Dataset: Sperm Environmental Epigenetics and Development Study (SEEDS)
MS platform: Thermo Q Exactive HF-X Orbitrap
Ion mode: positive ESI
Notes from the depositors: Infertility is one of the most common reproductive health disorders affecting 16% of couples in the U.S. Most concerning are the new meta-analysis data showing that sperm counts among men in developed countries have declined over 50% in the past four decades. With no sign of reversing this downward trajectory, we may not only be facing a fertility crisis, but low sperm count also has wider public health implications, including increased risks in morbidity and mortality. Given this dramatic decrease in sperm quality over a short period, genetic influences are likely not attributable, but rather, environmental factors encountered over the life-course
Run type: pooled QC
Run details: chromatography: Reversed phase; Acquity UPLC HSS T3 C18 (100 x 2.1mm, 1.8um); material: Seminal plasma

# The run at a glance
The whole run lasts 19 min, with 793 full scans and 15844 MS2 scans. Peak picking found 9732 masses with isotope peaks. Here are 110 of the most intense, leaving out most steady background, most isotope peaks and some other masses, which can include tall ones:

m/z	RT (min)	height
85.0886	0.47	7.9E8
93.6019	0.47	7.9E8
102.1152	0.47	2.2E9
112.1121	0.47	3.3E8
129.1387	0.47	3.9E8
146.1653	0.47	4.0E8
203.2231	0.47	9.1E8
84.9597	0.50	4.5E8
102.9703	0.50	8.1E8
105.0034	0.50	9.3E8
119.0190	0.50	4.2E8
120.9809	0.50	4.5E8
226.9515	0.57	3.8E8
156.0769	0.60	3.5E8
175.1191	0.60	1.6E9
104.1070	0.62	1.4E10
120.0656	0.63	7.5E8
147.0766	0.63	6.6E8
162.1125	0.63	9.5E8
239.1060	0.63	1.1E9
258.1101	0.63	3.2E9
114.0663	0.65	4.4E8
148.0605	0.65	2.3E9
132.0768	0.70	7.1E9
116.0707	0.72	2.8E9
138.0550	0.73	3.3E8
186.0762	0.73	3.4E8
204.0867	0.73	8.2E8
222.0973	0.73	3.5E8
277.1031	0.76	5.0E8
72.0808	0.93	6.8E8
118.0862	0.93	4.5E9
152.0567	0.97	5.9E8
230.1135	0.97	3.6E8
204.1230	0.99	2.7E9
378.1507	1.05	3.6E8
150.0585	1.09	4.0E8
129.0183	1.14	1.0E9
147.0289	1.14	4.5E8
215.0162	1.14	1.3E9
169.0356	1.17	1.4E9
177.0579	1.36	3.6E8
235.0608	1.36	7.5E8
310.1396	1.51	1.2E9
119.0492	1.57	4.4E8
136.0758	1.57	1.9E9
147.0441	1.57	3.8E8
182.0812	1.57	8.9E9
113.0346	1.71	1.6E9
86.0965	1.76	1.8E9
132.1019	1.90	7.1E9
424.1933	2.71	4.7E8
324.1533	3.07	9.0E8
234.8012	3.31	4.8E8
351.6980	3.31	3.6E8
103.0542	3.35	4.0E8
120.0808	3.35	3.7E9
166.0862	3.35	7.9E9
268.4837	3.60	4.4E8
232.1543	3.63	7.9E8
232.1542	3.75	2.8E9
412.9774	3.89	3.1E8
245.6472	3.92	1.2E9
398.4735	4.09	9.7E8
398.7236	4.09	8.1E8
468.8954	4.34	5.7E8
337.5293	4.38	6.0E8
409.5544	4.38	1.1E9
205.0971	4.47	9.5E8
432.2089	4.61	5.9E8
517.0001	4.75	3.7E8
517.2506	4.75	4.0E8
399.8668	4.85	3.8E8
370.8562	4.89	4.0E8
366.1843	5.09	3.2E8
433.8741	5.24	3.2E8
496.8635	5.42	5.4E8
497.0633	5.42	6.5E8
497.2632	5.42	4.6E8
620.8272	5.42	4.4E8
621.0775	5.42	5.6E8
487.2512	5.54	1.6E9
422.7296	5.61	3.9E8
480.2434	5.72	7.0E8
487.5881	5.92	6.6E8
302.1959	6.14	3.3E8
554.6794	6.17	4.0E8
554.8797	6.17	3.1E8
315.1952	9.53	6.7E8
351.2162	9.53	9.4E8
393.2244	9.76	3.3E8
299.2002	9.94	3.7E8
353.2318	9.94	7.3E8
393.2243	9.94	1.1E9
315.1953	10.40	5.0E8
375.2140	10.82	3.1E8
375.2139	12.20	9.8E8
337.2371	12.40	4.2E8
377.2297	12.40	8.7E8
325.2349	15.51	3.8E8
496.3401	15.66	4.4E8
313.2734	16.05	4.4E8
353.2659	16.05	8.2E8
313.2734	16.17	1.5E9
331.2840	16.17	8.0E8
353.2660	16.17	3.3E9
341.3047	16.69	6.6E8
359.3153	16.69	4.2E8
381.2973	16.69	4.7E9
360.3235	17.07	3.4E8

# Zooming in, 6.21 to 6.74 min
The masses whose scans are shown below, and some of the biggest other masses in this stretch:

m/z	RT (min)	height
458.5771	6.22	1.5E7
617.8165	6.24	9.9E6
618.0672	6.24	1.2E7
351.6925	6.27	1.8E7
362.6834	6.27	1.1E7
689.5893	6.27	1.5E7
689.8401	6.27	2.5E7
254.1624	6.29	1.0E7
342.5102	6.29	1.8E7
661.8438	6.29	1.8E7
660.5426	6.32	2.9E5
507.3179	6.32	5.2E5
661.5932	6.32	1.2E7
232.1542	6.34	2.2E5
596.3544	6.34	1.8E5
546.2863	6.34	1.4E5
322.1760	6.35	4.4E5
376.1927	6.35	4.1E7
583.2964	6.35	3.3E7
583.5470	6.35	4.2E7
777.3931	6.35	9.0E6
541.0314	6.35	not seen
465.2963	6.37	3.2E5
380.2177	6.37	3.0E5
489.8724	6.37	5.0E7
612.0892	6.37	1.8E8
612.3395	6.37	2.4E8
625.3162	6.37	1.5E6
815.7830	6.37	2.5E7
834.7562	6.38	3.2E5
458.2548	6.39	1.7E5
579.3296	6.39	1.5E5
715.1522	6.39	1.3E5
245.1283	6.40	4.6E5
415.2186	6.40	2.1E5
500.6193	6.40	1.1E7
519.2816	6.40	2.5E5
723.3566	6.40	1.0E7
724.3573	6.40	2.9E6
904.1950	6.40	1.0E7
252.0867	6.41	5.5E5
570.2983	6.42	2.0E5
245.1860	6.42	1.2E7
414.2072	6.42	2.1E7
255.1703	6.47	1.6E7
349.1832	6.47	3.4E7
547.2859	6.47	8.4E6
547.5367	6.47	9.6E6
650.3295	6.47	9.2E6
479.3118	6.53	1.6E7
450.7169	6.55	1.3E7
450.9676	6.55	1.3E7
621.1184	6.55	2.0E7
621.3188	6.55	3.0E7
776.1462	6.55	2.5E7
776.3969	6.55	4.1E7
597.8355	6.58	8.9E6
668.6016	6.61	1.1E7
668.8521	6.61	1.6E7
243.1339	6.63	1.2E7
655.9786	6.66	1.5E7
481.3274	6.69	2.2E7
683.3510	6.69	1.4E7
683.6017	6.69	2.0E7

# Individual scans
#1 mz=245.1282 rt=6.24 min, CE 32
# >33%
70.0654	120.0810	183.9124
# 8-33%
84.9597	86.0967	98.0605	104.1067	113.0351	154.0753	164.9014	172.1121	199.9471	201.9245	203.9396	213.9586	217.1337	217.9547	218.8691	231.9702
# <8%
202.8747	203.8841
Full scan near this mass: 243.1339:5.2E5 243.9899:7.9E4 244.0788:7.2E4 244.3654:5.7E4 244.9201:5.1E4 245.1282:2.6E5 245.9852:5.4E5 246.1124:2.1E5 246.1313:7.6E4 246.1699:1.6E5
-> Losses from the precursor: CO to 217.1337. By mass alone: 172.1121 C12H14N+, 120.0810 C8H10N+, 113.0351 C4H5N2O2+, 104.1067 C5H14NO+, 98.0605 C5H8NO+, 86.0967 C5H12N+, 70.0654 C4H8N+.

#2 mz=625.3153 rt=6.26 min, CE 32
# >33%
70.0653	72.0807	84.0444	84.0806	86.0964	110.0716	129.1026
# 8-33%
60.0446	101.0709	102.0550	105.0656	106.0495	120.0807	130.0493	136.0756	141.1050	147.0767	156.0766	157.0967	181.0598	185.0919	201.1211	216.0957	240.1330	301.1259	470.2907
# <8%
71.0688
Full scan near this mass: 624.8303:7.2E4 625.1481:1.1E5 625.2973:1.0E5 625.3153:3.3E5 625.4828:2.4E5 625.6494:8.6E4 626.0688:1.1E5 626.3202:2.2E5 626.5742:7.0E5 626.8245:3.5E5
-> By mass alone: 156.0766 C6H10N3O2+, 147.0767 C5H11N2O3+, 136.0756 C8H10NO+, 129.1026 C6H13N2O+, 120.0807 C8H10N+, 110.0716 C5H8N3+, 106.0495 C3H8NO3+, 105.0656 C3H9N2O2+, 102.0550 C4H8NO2+, 101.0709 C4H9N2O+, 86.0964 C5H12N+, 84.0806 C5H10N+, 84.0444 C4H6NO+, 72.0807 C4H10N+, 70.0653 C4H8N+, 60.0446 C2H6NO+. The spectrum may be mixed.

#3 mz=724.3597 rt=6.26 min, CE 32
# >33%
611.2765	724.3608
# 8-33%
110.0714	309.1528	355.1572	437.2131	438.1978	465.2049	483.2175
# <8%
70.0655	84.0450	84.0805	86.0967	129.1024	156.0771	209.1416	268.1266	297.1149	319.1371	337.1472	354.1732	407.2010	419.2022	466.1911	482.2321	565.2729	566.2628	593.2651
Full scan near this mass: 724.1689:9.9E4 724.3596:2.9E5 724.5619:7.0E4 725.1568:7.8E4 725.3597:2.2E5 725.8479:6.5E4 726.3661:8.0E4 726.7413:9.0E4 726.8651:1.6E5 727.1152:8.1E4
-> By mass alone: 156.0771 C6H10N3O2+, 129.1024 C6H13N2O+, 110.0714 C5H8N3+, 86.0967 C5H12N+, 84.0805 C5H10N+, 84.0450 C4H6NO+, 70.0655 C4H8N+.

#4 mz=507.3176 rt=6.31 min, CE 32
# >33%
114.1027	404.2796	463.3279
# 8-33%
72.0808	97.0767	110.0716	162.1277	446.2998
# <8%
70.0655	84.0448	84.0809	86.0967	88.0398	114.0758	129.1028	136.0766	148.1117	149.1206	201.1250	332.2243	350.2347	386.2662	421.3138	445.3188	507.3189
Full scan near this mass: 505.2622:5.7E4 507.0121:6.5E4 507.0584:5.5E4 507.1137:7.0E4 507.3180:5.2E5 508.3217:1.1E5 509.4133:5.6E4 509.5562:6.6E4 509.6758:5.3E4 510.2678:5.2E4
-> Tentative composition C26H43N4O6+. This ion alone may not settle the call. Estimated probability 0.66.
Annotated peaks: m/z 72.0808 C4H10N+; m/z 84.0448 C4H6NO+; m/z 86.0967 C5H12N+; m/z 97.0767 C5H9N2+; m/z 110.0716 C5H8N3+; m/z 114.1027 C5H12N3+; m/z 148.1117 C10H14N+; m/z 162.1277 C11H16N+; m/z 404.2796 C24H38NO4+ loss of C2H5N3O2; m/z 445.3188 C25H41N4O3+ loss of CH2O3; m/z 463.3279 C25H43N4O4+ loss of CO2; m/z 507.3189 C26H43N4O6+ (precursor)

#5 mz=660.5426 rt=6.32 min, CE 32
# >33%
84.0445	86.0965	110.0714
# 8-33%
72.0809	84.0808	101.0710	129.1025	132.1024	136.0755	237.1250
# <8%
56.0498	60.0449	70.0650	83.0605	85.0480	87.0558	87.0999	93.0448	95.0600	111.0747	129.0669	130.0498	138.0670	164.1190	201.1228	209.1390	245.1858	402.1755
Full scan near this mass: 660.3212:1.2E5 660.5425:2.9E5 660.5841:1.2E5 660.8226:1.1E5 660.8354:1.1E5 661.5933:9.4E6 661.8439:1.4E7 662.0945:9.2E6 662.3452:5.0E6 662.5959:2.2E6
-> By mass alone: 136.0755 C8H10NO+, 132.1024 C6H14NO2+, 129.1025 C6H13N2O+, 110.0714 C5H8N3+, 101.0710 C4H9N2O+, 86.0965 C5H12N+, 84.0808 C5H10N+, 84.0445 C4H6NO+, 83.0605 C4H7N2+, 72.0809 C4H10N+, 56.0498 C3H6N+. The spectrum may be mixed.

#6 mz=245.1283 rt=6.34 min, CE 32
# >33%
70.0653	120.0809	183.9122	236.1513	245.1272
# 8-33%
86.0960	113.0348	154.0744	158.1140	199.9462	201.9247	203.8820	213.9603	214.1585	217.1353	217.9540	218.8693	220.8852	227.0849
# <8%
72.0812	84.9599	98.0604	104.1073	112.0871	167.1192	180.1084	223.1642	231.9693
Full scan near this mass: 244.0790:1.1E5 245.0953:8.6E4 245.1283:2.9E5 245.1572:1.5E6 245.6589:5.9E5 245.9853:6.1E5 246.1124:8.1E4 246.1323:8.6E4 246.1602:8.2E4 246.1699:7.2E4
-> [M+H]+ of C14H16N2O2; a weak lead is cyclo(L-Phe-D-Pro), O=C1NC(Cc2ccccc2)C(=O)N2CCCC12 or something close to it. The spectrum may be mixed.

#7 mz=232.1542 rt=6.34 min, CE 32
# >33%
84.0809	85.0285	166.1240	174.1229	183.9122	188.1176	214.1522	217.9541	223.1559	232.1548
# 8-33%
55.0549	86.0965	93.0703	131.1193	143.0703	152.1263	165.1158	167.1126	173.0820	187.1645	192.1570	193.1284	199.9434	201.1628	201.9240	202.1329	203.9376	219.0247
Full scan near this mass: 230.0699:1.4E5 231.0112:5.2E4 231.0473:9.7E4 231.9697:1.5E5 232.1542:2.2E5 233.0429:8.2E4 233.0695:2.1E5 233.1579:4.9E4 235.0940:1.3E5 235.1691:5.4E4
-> Tentative composition C11H22NO4+. Much of the strong signal is not assigned to this ion.

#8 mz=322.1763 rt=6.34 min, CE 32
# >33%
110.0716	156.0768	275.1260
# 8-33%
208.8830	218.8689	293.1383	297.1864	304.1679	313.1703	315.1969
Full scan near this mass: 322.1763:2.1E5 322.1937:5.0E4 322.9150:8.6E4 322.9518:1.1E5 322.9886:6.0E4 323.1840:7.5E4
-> C16H24N3O4+; most likely C16H23N3O4 as [M+H]+. No structure assigned. Estimated probability 0.83.
Annotated peaks: m/z 110.0716 C5H8N3+; m/z 156.0768 C6H10N3O2+ loss of C10H14O2; m/z 275.1260 C14H17N3O3+•; m/z 293.1383 C14H19N3O4+•

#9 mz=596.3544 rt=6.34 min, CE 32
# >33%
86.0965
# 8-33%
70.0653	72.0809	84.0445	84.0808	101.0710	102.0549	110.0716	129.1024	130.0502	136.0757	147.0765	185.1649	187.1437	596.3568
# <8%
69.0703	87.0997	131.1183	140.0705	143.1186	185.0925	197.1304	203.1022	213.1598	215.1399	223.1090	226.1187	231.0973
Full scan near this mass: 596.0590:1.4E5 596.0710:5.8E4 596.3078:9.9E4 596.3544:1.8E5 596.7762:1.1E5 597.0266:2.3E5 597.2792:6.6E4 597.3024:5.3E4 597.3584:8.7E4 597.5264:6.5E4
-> Ranked ion formulas (unconfirmed): C30H50N3O9+, score 0.87. If right, neutral C30H49N3O9, [M+H]+. Under C30H50N3O9+: fragment formulas: 231.0973 C9H15N2O5+, 226.1187 C10H16N3O3+, 215.1399 C10H19N2O3+, 213.1598 C11H21N2O2+, 203.1022 C8H15N2O4+, 187.1437 C9H19N2O2+, 185.1649 C10H21N2O+, 185.0925 C8H13N2O3+, 147.0765 C5H11N2O3+, 140.0705 C7H10NO2+, 136.0757 C8H10NO+, 131.1183 C6H15N2O+, 130.0502 C5H8NO3+, 129.1024 C6H13N2O+, 110.0716 C5H8N3+, 102.0549 C4H8NO2+, 101.0710 C4H9N2O+, 86.0965 C5H12N+, 84.0808 C5H10N+, 84.0445 C4H6NO+, 72.0809 C4H10N+, 70.0653 C4H8N+, 69.0703 C5H9+. The spectrum may be mixed.

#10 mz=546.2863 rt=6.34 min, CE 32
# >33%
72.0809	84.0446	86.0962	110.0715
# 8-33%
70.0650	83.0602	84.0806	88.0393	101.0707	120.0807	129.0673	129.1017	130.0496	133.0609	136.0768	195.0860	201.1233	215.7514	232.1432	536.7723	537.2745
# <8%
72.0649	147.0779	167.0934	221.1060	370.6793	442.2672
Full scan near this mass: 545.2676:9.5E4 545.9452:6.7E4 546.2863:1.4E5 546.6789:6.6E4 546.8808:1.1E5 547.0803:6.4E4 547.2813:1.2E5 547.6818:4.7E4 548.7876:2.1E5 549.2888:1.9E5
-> By mass alone: 130.0496 C5H8NO3+, 120.0807 C8H10N+, 110.0715 C5H8N3+, 101.0707 C4H9N2O+, 88.0393 C3H6NO2+, 86.0962 C5H12N+, 84.0806 C5H10N+, 84.0446 C4H6NO+, 83.0602 C4H7N2+, 72.0809 C4H10N+, 70.0650 C4H8N+. The spectrum may be mixed.

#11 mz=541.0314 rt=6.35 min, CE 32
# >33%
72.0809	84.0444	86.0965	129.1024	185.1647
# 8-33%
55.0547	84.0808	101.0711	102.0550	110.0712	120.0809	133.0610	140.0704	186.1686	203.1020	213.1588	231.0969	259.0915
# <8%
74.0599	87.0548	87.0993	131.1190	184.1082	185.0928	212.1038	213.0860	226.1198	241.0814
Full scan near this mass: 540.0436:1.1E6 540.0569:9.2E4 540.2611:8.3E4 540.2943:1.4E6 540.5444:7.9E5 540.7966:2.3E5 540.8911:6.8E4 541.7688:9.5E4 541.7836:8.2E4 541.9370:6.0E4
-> By mass alone: 140.0704 C7H10NO2+, 129.1024 C6H13N2O+, 120.0809 C8H10N+, 110.0712 C5H8N3+, 102.0550 C4H8NO2+, 101.0711 C4H9N2O+, 87.0548 C3H7N2O+, 86.0965 C5H12N+, 84.0808 C5H10N+, 84.0444 C4H6NO+, 74.0599 C3H8NO+, 72.0809 C4H10N+, 55.0547 C4H7+.

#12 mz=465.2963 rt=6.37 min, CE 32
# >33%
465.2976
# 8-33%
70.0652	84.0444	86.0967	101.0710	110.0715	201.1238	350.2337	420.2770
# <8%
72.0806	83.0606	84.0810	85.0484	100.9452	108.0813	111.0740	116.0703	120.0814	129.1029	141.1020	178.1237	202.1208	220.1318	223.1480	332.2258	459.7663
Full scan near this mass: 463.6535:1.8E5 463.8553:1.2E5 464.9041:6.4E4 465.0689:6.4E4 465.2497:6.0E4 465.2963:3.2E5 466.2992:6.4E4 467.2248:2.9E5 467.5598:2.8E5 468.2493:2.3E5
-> By mass alone: 141.1020 C7H13N2O+, 129.1029 C6H13N2O+, 120.0814 C8H10N+, 116.0703 C5H10NO2+, 110.0715 C5H8N3+, 108.0813 C7H10N+, 101.0710 C4H9N2O+, 86.0967 C5H12N+, 84.0810 C5H10N+, 84.0444 C4H6NO+, 83.0606 C4H7N2+, 72.0806 C4H10N+, 70.0652 C4H8N+.

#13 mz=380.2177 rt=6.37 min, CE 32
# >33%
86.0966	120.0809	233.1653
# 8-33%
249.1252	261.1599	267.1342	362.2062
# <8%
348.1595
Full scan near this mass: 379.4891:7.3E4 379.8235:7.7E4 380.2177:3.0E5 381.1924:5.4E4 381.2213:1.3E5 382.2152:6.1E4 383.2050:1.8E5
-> C19H30N3O5+; most likely C19H29N3O5 as [M+H]+. No structure assigned. Estimated probability 0.98.
Candidates for C19H29N3O5 [M+H]+, with the chance of each: Ile-Phe-Thr, CCC(C)C(N)C(=O)NC(Cc1ccccc1)C(=O)NC(C(=O)O)C(C)O (22%); Leu-Phe-Thr, CC(C)CC(N)C(=O)NC(Cc1ccccc1)C(=O)NC(C(=O)O)C(C)O (19%); none of these (59%)
Annotated peaks: m/z 86.0966 C5H12N+; m/z 120.0809 C8H10N+; m/z 233.1653 C14H21N2O+ loss of C5H9NO4; m/z 261.1599 C15H21N2O2+ loss of C4H9NO3; m/z 267.1342 C13H19N2O4+ loss of C6H11NO

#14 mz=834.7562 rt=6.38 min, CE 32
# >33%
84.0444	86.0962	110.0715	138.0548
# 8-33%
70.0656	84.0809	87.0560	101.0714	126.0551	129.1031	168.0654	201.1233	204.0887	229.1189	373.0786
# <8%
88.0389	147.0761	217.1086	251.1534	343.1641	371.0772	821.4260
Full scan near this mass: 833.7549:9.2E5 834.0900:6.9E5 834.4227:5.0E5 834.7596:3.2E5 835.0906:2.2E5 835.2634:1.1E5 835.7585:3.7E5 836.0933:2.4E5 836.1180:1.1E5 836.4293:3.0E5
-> By mass alone: 168.0654 C8H10NO3+, 147.0761 C5H11N2O3+, 138.0548 C7H8NO2+, 126.0551 C6H8NO2+, 110.0715 C5H8N3+, 101.0714 C4H9N2O+, 88.0389 C3H6NO2+, 86.0962 C5H12N+, 84.0809 C5H10N+, 84.0444 C4H6NO+, 70.0656 C4H8N+. The spectrum may be mixed.

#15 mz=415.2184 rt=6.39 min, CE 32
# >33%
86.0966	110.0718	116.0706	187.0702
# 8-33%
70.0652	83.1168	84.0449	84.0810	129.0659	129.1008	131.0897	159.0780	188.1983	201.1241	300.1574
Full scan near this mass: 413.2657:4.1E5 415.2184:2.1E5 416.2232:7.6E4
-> C18H31N4O7+; most likely C18H30N4O7 as [M+H]+. No structure assigned. Estimated probability 0.96.
Annotated peaks: m/z 70.0652 C4H8N+; m/z 84.0449 C4H6NO+; m/z 84.0810 C5H10N+; m/z 86.0966 C5H12N+; m/z 110.0718 C5H8N3+; m/z 116.0706 C5H10NO2+; m/z 129.0659 C5H9N2O2+; m/z 201.1241 C9H17N2O3+

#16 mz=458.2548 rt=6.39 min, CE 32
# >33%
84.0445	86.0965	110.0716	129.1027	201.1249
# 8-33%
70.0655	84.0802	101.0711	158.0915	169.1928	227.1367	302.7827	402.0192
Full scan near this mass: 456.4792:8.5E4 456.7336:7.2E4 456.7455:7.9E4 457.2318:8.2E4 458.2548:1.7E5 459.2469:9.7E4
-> By mass alone: 129.1027 C6H13N2O+, 110.0716 C5H8N3+, 101.0711 C4H9N2O+, 86.0965 C5H12N+, 84.0445 C4H6NO+, 70.0655 C4H8N+. Ranked ion formulas (unconfirmed): C27H32N5O2+, score 0.16.

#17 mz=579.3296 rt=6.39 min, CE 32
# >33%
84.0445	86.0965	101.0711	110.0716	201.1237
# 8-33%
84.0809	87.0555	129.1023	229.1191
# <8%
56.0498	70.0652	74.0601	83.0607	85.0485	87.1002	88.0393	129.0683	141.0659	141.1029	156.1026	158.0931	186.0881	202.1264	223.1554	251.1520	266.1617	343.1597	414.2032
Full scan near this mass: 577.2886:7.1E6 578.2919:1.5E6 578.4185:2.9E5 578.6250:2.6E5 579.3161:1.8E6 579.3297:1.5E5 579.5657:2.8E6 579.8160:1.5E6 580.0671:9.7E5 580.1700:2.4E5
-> By mass alone: 141.1029 C7H13N2O+, 129.1023 C6H13N2O+, 110.0716 C5H8N3+, 101.0711 C4H9N2O+, 88.0393 C3H6NO2+, 87.0555 C3H7N2O+, 86.0965 C5H12N+, 84.0809 C5H10N+, 84.0445 C4H6NO+, 70.0652 C4H8N+, 56.0498 C3H6N+. The spectrum may be mixed.

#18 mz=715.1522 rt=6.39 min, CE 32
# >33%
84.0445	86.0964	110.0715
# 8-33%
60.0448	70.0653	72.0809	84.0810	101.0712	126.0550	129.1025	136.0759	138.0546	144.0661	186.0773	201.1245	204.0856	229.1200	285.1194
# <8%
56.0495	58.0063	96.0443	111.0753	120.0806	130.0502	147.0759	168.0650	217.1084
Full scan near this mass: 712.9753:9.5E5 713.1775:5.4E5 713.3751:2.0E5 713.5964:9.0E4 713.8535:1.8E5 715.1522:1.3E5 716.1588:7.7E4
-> By mass alone: 144.0661 C6H10NO3+, 136.0759 C8H10NO+, 130.0502 C5H8NO3+, 129.1025 C6H13N2O+, 126.0550 C6H8NO2+, 120.0806 C8H10N+, 110.0715 C5H8N3+, 101.0712 C4H9N2O+, 96.0443 C5H6NO+, 86.0964 C5H12N+, 84.0810 C5H10N+, 84.0445 C4H6NO+, 72.0809 C4H10N+, 70.0653 C4H8N+, 60.0448 C2H6NO+, 56.0495 C3H6N+.

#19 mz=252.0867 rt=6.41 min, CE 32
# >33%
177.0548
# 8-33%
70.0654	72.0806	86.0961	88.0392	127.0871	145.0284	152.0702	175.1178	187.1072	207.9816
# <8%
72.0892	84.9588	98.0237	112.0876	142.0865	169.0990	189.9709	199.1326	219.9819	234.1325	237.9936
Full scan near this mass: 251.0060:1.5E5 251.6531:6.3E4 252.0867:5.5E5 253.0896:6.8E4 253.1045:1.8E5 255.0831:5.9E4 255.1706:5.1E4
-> C12H14NO5+; most likely C12H13NO5 as [M+H]+. No structure assigned. Estimated probability 0.96.
Candidates for C12H13NO5 [M+H]+, with the chance of each: N-feruloylglycine, COc1cc(C=CC(=O)NCC(=O)O)ccc1O (21%); COc1cc(C=CC(=O)O)ccc1OC(=O)CN (in silico) (3%); none of these (76%)
Annotated peaks: m/z 70.0654 C4H8N+ loss of C8H6O5; m/z 72.0806 C4H10N+ loss of C8H4O5; m/z 88.0392 C3H6NO2+ loss of C9H8O3; m/z 98.0237 C4H4NO2+ loss of C8H10O3; m/z 145.0284 C9H5O2+ loss of C3H9NO3; m/z 152.0702 C8H10NO2+ loss of C4H4O3; m/z 177.0548 C10H9O3+ loss of C2H5NO2

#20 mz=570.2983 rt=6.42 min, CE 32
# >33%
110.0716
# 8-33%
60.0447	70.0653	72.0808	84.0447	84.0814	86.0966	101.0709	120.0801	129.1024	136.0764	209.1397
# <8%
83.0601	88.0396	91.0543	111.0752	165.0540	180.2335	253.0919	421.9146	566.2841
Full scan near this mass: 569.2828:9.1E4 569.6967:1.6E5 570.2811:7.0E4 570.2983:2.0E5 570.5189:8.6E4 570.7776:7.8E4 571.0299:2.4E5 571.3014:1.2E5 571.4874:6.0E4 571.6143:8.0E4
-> By mass alone: 136.0764 C8H10NO+, 129.1024 C6H13N2O+, 110.0716 C5H8N3+, 101.0709 C4H9N2O+, 88.0396 C3H6NO2+, 86.0966 C5H12N+, 84.0814 C5H10N+, 84.0447 C4H6NO+, 83.0601 C4H7N2+, 72.0808 C4H10N+, 70.0653 C4H8N+, 60.0447 C2H6NO+. The spectrum may be mixed.

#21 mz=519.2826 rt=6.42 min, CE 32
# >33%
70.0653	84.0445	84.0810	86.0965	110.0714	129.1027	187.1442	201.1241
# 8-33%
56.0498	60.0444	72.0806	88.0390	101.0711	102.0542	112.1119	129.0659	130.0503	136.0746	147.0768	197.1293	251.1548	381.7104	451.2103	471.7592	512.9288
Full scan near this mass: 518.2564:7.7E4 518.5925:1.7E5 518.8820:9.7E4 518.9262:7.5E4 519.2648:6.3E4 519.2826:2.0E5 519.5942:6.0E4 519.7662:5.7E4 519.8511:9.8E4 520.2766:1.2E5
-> Tentative composition C26H44KN2O6+. This ion alone may not settle the call. Estimated probability 0.76. The spectrum may be mixed.
Annotated peaks: m/z 56.0498 C3H6N+; m/z 60.0444 C2H6NO+; m/z 70.0653 C4H8N+; m/z 72.0806 C4H10N+; m/z 84.0445 C4H6NO+; m/z 84.0810 C5H10N+; m/z 86.0965 C5H12N+; m/z 88.0390 C3H6NO2+; m/z 101.0711 C4H9N2O+; m/z 102.0542 C4H8NO2+; m/z 112.1119 C7H14N+; m/z 129.0659 C5H9N2O2+; m/z 129.1027 C6H13N2O+; m/z 130.0503 C5H8NO3+; m/z 147.0768 C5H11N2O3+; m/z 187.1442 C9H19N2O2+; m/z 197.1293 C10H17N2O2+; m/z 201.1241 C9H17N2O3+; m/z 251.1548 C17H19N2+

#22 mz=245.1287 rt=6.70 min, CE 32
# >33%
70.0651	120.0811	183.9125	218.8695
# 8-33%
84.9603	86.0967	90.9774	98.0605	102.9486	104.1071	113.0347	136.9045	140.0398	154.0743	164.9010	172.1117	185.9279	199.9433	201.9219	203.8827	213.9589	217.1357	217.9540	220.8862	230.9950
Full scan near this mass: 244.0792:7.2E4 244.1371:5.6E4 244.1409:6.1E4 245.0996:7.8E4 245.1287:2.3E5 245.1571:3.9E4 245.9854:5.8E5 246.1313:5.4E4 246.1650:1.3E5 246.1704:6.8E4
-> By mass alone: 172.1117 C12H14N+, 120.0811 C8H10N+, 113.0347 C4H5N2O2+, 104.1071 C5H14NO+, 98.0605 C5H8NO+, 86.0967 C5H12N+, 70.0651 C4H8N+.

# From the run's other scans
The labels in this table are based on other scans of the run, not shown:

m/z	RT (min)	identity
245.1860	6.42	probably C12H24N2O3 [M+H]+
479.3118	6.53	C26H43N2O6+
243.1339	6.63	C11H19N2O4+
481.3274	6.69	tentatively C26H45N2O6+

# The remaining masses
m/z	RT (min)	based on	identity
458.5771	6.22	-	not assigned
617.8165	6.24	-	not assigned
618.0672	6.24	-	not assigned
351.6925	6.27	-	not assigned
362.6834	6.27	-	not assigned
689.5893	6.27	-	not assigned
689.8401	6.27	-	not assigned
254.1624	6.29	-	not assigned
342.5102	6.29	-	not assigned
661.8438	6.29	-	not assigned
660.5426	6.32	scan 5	not assigned
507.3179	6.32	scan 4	tentatively C26H43N4O6+
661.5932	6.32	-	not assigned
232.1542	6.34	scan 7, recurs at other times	tentatively C11H22NO4+ (the spectrum may be mixed) (perhaps background, or a peak's tail)
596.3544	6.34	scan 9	not assigned
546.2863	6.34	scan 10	not assigned
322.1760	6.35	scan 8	probably C16H23N3O4 [M+H]+
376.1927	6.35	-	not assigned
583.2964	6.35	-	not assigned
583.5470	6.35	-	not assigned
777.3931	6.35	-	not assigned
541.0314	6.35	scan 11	not assigned
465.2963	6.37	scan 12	not assigned
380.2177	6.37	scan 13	probably C19H29N3O5 [M+H]+
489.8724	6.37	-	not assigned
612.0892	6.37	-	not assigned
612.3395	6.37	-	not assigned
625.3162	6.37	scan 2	not assigned
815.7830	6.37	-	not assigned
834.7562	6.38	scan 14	not assigned
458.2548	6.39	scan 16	not assigned
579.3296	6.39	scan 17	not assigned
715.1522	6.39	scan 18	not assigned
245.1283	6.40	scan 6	tentatively cyclo(L-Phe-D-Pro) or an isomer, C14H16N2O2 [M+H]+ (the spectrum may be mixed)
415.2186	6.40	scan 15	probably C18H30N4O7 [M+H]+
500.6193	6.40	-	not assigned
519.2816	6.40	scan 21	tentatively C26H44KN2O6+ (the spectrum may be mixed)
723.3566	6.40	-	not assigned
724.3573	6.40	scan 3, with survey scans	probably an isotope peak of 723.3566
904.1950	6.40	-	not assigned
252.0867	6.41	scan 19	probably C12H13NO5 [M+H]+
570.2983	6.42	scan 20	not assigned
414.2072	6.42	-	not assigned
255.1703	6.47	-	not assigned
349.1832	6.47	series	likely a PEG-type polymer or detergent, one of a series with steps of C2H4O
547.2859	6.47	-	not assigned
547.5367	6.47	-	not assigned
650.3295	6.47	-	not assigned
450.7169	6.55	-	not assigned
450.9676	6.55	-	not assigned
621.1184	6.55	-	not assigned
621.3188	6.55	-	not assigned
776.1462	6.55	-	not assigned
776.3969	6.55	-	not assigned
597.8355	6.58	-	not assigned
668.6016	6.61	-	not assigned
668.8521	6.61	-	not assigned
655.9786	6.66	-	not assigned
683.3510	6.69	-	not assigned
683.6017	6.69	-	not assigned